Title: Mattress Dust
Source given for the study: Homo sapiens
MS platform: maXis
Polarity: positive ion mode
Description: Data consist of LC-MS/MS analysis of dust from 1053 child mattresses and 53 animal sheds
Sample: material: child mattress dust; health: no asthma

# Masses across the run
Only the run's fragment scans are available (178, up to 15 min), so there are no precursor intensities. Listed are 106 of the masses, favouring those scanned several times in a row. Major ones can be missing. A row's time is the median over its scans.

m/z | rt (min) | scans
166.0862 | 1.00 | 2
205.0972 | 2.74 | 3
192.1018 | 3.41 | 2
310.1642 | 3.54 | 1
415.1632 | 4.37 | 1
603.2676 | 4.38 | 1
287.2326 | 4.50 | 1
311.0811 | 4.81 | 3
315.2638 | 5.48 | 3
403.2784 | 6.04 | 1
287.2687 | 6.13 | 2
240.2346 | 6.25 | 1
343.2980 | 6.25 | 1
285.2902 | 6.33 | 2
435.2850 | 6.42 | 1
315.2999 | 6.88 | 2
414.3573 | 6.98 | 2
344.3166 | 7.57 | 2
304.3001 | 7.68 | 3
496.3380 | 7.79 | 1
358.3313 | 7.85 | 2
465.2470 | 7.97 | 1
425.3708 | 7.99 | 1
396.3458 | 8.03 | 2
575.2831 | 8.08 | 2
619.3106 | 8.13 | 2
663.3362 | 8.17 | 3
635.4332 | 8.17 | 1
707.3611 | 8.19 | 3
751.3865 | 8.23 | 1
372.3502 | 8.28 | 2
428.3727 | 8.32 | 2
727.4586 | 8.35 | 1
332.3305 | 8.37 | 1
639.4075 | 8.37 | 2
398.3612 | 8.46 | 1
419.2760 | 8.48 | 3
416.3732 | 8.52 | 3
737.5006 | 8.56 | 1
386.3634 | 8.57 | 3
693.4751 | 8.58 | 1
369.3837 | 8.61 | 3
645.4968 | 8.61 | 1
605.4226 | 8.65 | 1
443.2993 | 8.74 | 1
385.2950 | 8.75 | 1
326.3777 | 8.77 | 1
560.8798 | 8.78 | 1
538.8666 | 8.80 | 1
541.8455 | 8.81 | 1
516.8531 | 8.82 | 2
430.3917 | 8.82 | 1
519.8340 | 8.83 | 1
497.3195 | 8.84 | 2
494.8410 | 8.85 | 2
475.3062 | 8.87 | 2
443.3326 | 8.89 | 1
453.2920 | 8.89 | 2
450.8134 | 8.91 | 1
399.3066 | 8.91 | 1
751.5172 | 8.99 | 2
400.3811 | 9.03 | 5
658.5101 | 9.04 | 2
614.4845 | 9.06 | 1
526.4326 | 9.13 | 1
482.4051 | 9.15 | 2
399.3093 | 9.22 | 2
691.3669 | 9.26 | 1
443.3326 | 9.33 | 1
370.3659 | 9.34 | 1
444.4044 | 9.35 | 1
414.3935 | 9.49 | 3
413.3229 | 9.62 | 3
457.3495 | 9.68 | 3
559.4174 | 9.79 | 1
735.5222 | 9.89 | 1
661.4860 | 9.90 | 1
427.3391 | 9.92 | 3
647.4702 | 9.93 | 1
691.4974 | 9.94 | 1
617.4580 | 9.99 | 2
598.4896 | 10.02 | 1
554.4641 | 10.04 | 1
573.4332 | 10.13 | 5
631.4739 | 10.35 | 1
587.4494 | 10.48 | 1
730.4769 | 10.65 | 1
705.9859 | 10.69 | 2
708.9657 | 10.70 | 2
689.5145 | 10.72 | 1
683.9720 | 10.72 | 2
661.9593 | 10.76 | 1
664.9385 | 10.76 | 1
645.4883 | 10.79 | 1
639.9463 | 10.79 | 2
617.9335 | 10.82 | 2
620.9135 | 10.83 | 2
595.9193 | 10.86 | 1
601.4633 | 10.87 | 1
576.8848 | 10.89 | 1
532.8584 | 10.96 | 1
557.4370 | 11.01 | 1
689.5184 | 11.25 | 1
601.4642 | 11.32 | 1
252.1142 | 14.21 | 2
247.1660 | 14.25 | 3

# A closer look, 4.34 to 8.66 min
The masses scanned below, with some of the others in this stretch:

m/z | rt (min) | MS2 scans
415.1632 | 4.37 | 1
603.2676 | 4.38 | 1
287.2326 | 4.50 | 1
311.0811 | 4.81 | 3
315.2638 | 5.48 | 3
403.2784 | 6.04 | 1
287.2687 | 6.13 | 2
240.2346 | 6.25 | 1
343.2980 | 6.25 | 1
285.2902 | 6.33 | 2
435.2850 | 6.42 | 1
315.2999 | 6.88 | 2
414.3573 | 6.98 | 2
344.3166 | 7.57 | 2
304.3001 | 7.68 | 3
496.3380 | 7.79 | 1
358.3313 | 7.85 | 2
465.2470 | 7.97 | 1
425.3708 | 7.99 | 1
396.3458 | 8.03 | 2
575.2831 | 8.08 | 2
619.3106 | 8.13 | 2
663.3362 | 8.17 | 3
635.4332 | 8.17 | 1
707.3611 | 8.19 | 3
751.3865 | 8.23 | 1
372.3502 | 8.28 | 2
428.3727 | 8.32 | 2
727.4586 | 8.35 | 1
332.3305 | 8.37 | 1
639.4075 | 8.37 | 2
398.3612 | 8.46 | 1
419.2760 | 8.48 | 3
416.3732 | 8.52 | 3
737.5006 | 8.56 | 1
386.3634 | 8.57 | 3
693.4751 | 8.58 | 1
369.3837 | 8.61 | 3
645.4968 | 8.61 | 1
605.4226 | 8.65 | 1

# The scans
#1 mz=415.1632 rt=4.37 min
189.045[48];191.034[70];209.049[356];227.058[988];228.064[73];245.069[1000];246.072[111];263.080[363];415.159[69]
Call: [M+H]+ of C22H23NO7; a weak lead is Noscapine, COc1ccc2c(c1OC)C(=O)OC2C1c2c(cc3c(c2OC)OCO3)CCN1C or something close to it. The selected precursor is its M+1 isotope peak.

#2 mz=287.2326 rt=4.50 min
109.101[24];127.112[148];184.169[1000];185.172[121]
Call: Likely carboxymethyl-dimethyl-[3-(octanoylamino)propyl]azanium, CCCCCCCC(=O)NCCC[N+](C)(C)CC(=O)[O-] (C15H30N2O3, [M+H]+).
Peak assignments: 127.112 C8H15O+ (piece *C(=O)CCCCCCC) | 184.169 C11H22NO+ (piece *CCCNC(=O)CCCCCCC)
Ranked candidates for C15H30N2O3 [M+H]+: 0.82 carboxymethyl-dimethyl-[3-(octanoylamino)propyl]azanium, CCCCCCCC(=O)NCCC[N+](C)(C)CC(=O)[O-] | 0.18 other

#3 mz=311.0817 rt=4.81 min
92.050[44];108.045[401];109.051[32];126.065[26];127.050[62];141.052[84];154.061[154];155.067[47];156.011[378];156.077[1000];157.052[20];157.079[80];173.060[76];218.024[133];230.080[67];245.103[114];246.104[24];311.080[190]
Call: Likely Sulfadimethoxine, COc1cc(NS(=O)(=O)c2ccc(N)cc2)nc(OC)n1 (C12H14N4O4S, [M+H]+). Class: Benzene and substituted derivatives.
Peak assignments: 92.050 C6H6N+ (piece *c1ccc(N)cc1) | 108.045 C6H6NO+ | 127.050 C5H7N2O2+ | 154.061 C6H8N3O2+ (piece *Nc1cc(OC)nc(OC)n1) | 156.011 C6H6NO2S+ (piece *S(=O)(=O)c1ccc(N)cc1) | 156.077 C6H10N3O2+ (piece *Nc1cc(OC)nc(OC)n1) | 218.024 C6H8N3O4S+ (piece *S(=O)(=O)Nc1cc(OC)nc(OC)n1) | 245.103 C12H13N4O2+ | 311.080 precursor
Ranked candidates for C12H14N4O4S [M+H]+: 0.78 Sulfadimethoxine, COc1cc(NS(=O)(=O)c2ccc(N)cc2)nc(OC)n1 | 0.09 sulphamoprine, COc1cc(OC)nc(NS(=O)(=O)c2ccc(N)cc2)n1 | 0.05 Sulfadoxine, COc1ncnc(NS(=O)(=O)c2ccc(N)cc2)c1OC | 0.08 other

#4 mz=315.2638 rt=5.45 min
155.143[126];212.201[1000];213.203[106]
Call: Tentatively 2-[3-(decanoylamino)propyl-dimethylazaniumyl]acetate, CCCCCCCCCC(=O)NCCC[N+](C)(C)CC(=O)[O-] (C17H34N2O3, [M+H]+).
Peak assignments: 155.143 C10H19O+ | 212.201 C13H26NO+
Ranked candidates for C17H34N2O3 [M+H]+: 0.54 2-[3-(decanoylamino)propyl-dimethylazaniumyl]acetate, CCCCCCCCCC(=O)NCCC[N+](C)(C)CC(=O)[O-] | 0.46 other

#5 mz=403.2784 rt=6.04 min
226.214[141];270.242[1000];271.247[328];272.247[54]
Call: Tentative composition C20H39N2O6+.
Peak assignments: 226.214 C14H28NO+ | 270.242 C16H32NO2+
Ranked candidates for C20H38N2O6 [M+H]+: 0.43 CCCCCCCCCCCC(=O)N(CCO)CCN(CC(=O)O)CC(=O)O | 0.57 other

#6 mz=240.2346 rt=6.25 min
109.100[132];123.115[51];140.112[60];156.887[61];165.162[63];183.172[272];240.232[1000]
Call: Tentative composition C15H30NO+. This scan alone may not settle the call.
Peak assignments: 109.100 C8H13+ | 123.115 C9H15+ | 165.162 C12H21+ | 183.172 C12H23O+ | 240.232 precursor

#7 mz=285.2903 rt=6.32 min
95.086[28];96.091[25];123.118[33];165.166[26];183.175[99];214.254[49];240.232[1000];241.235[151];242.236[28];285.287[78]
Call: [M+H]+ of C17H36N2O; probably N-[3-(Dimethylamino)propyl]dodecanamide, CCCCCCCCCCCC(=O)NCCCN(C)C or a near isomer. Class: Fatty Acyls.
Peak assignments: 183.175 C12H23O+ | 214.254 C14H32N+ | 240.232 C15H30NO+ | 285.287 precursor

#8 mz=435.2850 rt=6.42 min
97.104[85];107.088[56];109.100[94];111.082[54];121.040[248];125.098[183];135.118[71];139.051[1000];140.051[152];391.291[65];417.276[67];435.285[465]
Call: Likely formula C24H38N2O5 ([M+H]+, ion C24H39N2O5+).
Peak assignments: 109.100 C8H13+ | 111.082 C7H11O+ | 121.040 C6H5N2O+ | 125.098 C8H13O+ | 135.118 C10H15+ | 139.051 C6H7N2O2+ | 391.291 C23H39N2O3+ | 417.276 C24H37N2O4+ | 435.285 precursor

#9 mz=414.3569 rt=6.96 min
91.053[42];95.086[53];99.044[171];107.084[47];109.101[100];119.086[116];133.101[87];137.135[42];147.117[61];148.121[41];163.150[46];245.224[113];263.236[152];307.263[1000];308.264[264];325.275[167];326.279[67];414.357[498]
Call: Tentative composition C24H48NO4+. Some main peaks are unassigned, so the spectrum may be mixed.

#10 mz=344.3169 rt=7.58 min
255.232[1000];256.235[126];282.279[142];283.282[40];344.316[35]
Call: Tentative composition C20H42NO3+.
Peak assignments: 255.232 C16H31O2+ | 282.279 C18H36NO+ | 344.316 precursor

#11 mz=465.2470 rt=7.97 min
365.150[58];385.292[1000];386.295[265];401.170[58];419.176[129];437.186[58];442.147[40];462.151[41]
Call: [M+Na]+ of C20H42O8S; a weak lead is CCCCCCCCCCCCOCCOCCOCCOCCOS(=O)(=O)O or something close to it.
Peak assignments: 385.292 C20H42NaO5+

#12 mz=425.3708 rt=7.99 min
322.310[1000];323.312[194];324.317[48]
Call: [M+H]+ of C25H48N2O3; a weak lead is CCCCCCCCC=CCCCCCCCC(=O)NCCC[N+](C)(C)CC(=O)[O-] or something close to it.
Peak assignments: 322.310 C21H40NO+

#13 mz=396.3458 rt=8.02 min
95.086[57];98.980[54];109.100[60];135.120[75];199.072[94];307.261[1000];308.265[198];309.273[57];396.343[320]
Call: Tentative composition C24H46NO3+.
Peak assignments: 95.086 C7H11+ | 109.100 C8H13+ | 307.261 C20H35O2+ | 396.343 precursor
Ranked candidates for C24H46NO3 [M]+: 0.16 CCCCCC=CCC=CCCCCCCCC(=O)OCC[N+](C)(C)CCO (in silico) | 0.84 other

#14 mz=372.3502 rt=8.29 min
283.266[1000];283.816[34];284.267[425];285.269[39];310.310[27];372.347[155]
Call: [M]+ of C22H46NO3; a weak lead is 2-hexadecanoyloxyethyl-(2-hydroxyethyl)-dimethylazanium, CCCCCCCCCCCCCCCC(=O)OCC[N+](C)(C)CCO or something close to it. Class: Organonitrogen compounds.
Peak assignments: 283.266 C18H35O2+ | 372.347 precursor

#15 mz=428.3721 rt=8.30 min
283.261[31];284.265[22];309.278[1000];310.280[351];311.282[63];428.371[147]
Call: [M]+ of C25H50NO4; a weak lead is CCCCCCCCC=CCCCCCCCC(=O)OCC[N+](C)(CCO)CCO or something close to it.
Peak assignments: 309.278 C20H37O2+ | 428.371 precursor

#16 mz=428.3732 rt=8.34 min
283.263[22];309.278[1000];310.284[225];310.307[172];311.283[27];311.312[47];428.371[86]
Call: [M]+ of C25H50NO4; a weak lead is CCCCCCCCC=CCCCCCCCC(=O)OCC[N+](C)(CCO)CCO or something close to it.
Peak assignments: 309.278 C20H37O2+ | 428.371 precursor

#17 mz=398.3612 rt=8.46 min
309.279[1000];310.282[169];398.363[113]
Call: [M]+ of C24H48NO3; a weak lead is CCCCCCCCC=CCCCCCCCC(=O)OCC[N+](C)(C)CCO or something close to it. Class: Fatty Acyls.
Peak assignments: 309.279 C20H37O2+ | 398.363 precursor

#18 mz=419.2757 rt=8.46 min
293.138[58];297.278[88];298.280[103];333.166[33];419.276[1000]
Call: Tentative composition C23H40NaO5+.
Peak assignments: 293.138 C14H22NaO5+ | 297.278 C19H37O2+ | 333.166 C17H26NaO5+ | 419.276 precursor

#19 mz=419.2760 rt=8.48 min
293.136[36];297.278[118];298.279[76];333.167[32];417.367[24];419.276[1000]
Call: Tentative composition C23H40NaO5+. Another ion of the same compound would help confirm this.
Peak assignments: 293.136 C14H22NaO5+ | 297.278 C19H37O2+ | 333.167 C17H26NaO5+ | 419.276 precursor

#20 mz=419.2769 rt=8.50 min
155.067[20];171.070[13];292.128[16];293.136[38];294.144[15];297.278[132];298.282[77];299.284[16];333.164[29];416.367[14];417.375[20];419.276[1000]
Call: Tentative composition C23H40NaO5+. Another ion of the same compound would help confirm this.
Peak assignments: 155.067 C6H12NaO3+ | 293.136 C14H22NaO5+ | 297.278 C19H37O2+ | 333.164 C17H26NaO5+ | 419.276 precursor

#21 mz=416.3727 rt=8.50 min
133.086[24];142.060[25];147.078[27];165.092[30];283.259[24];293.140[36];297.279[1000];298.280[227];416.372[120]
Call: Tentative composition C24H50NO4+.
Peak assignments: 297.279 C19H37O2+ | 416.372 precursor
Ranked candidates for C24H50NO4 [M]+: 0.11 CCCCCCCCCCCCCCCCC(=O)OCC[N+](C)(CCO)CCO (in silico) | 0.89 other

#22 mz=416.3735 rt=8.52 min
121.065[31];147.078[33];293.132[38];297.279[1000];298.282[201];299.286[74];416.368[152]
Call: Tentative composition C24H50NO4+.
Peak assignments: 297.279 C19H37O2+ | 416.368 precursor
Ranked candidates for C24H50NO4 [M]+: 0.11 CCCCCCCCCCCCCCCCC(=O)OCC[N+](C)(CCO)CCO (in silico) | 0.89 other

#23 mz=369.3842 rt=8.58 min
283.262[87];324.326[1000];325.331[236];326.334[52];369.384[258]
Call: [M+H]+ of C23H48N2O; probably Stearamidopropyl dimethylamine, CCCCCCCCCCCCCCCCCC(=O)NCCCN(C)C or a near isomer. Class: Fatty Acyls.
Peak assignments: 324.326 C21H42NO+ | 369.384 precursor

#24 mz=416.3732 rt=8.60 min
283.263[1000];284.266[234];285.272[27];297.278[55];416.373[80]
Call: Tentative composition C24H50NO4+.
Peak assignments: 283.263 C18H35O2+ | 297.278 C19H37O2+ | 416.373 precursor

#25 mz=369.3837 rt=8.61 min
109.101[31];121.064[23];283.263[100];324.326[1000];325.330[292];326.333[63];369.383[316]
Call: [M+H]+ of C23H48N2O; probably Stearamidopropyl dimethylamine, CCCCCCCCCCCCCCCCCC(=O)NCCCN(C)C or a near isomer. Class: Fatty Acyls.
Peak assignments: 324.326 C21H42NO+ | 369.383 precursor

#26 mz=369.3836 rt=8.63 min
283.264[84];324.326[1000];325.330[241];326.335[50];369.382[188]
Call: [M+H]+ of C23H48N2O; probably Stearamidopropyl dimethylamine, CCCCCCCCCCCCCCCCCC(=O)NCCCN(C)C or a near isomer. Class: Fatty Acyls.
Peak assignments: 324.326 C21H42NO+ | 369.382 precursor

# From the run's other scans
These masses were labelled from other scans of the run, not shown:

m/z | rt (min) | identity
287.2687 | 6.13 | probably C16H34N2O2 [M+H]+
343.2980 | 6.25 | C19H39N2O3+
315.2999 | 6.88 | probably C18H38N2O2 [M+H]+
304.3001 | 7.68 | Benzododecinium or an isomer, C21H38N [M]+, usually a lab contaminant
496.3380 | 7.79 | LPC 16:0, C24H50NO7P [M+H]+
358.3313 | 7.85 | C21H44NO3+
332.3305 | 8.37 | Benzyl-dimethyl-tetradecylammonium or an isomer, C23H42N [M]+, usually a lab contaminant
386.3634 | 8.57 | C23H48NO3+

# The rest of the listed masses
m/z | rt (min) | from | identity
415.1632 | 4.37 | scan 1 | perhaps an isotope peak of C22H24NO7+
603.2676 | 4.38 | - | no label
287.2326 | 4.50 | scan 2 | likely carboxymethyl-dimethyl-[3-(octanoylamino)propyl]azanium, C15H30N2O3 [M+H]+, usually a lab contaminant
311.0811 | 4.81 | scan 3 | likely Sulfadimethoxine, C12H14N4O4S [M+H]+, often an added standard
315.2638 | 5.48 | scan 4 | tentatively 2-[3-(decanoylamino)propyl-dimethylazaniumyl]acetate, C17H34N2O3 [M+H]+, usually a lab contaminant
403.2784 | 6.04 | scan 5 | tentatively C20H39N2O6+
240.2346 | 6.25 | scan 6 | tentatively C15H30NO+
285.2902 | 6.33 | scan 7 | likely N-[3-(Dimethylamino)propyl]dodecanamide or an isomer, C17H36N2O [M+H]+, usually a lab contaminant
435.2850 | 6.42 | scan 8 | probably C24H38N2O5 [M+H]+
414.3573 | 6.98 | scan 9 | tentatively C24H48NO4+ (the spectrum may be mixed)
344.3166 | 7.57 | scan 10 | tentatively C20H42NO3+
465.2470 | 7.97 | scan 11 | tentatively CCCCCCCCCCCCOCCOCCOCCOCCOS(=O)(=O)O or an isomer, C20H42O8S [M+Na]+, usually a lab contaminant
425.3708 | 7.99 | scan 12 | tentatively CCCCCCCCC=CCCCCCCCC(=O)NCCC[N+](C)(C)CC(=O)[O-] or an isomer, C25H48N2O3 [M+H]+, usually a lab contaminant
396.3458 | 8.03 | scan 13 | tentatively C24H46NO3+
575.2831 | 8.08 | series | probably an ethoxylated polymer, in a series with steps of C2H4O
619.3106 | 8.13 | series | probably an ethoxylated polymer, in a series with steps of C2H4O
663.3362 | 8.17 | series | probably an ethoxylated polymer, in a series with steps of C2H4O
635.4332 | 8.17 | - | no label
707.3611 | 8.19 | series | probably an ethoxylated polymer, in a series with steps of C2H4O
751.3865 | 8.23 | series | probably an ethoxylated polymer, in a series with steps of C2H4O
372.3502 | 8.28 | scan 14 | tentatively 2-hexadecanoyloxyethyl-(2-hydroxyethyl)-dimethylazanium or an isomer, C22H46NO3 [M]+
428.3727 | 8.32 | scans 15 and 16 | tentatively CCCCCCCCC=CCCCCCCCC(=O)OCC[N+](C)(CCO)CCO or an isomer, C25H50NO4 [M]+, usually a lab contaminant
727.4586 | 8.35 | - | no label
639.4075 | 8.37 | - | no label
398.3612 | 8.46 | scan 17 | tentatively CCCCCCCCC=CCCCCCCCC(=O)OCC[N+](C)(C)CCO or an isomer, C24H48NO3 [M]+, usually a lab contaminant
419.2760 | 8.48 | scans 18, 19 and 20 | tentatively C23H40NaO5+
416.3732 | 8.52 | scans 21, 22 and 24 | tentatively C24H50NO4+
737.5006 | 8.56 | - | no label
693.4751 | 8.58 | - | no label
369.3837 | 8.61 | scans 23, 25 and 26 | likely Stearamidopropyl dimethylamine or an isomer, C23H48N2O [M+H]+, usually a lab contaminant
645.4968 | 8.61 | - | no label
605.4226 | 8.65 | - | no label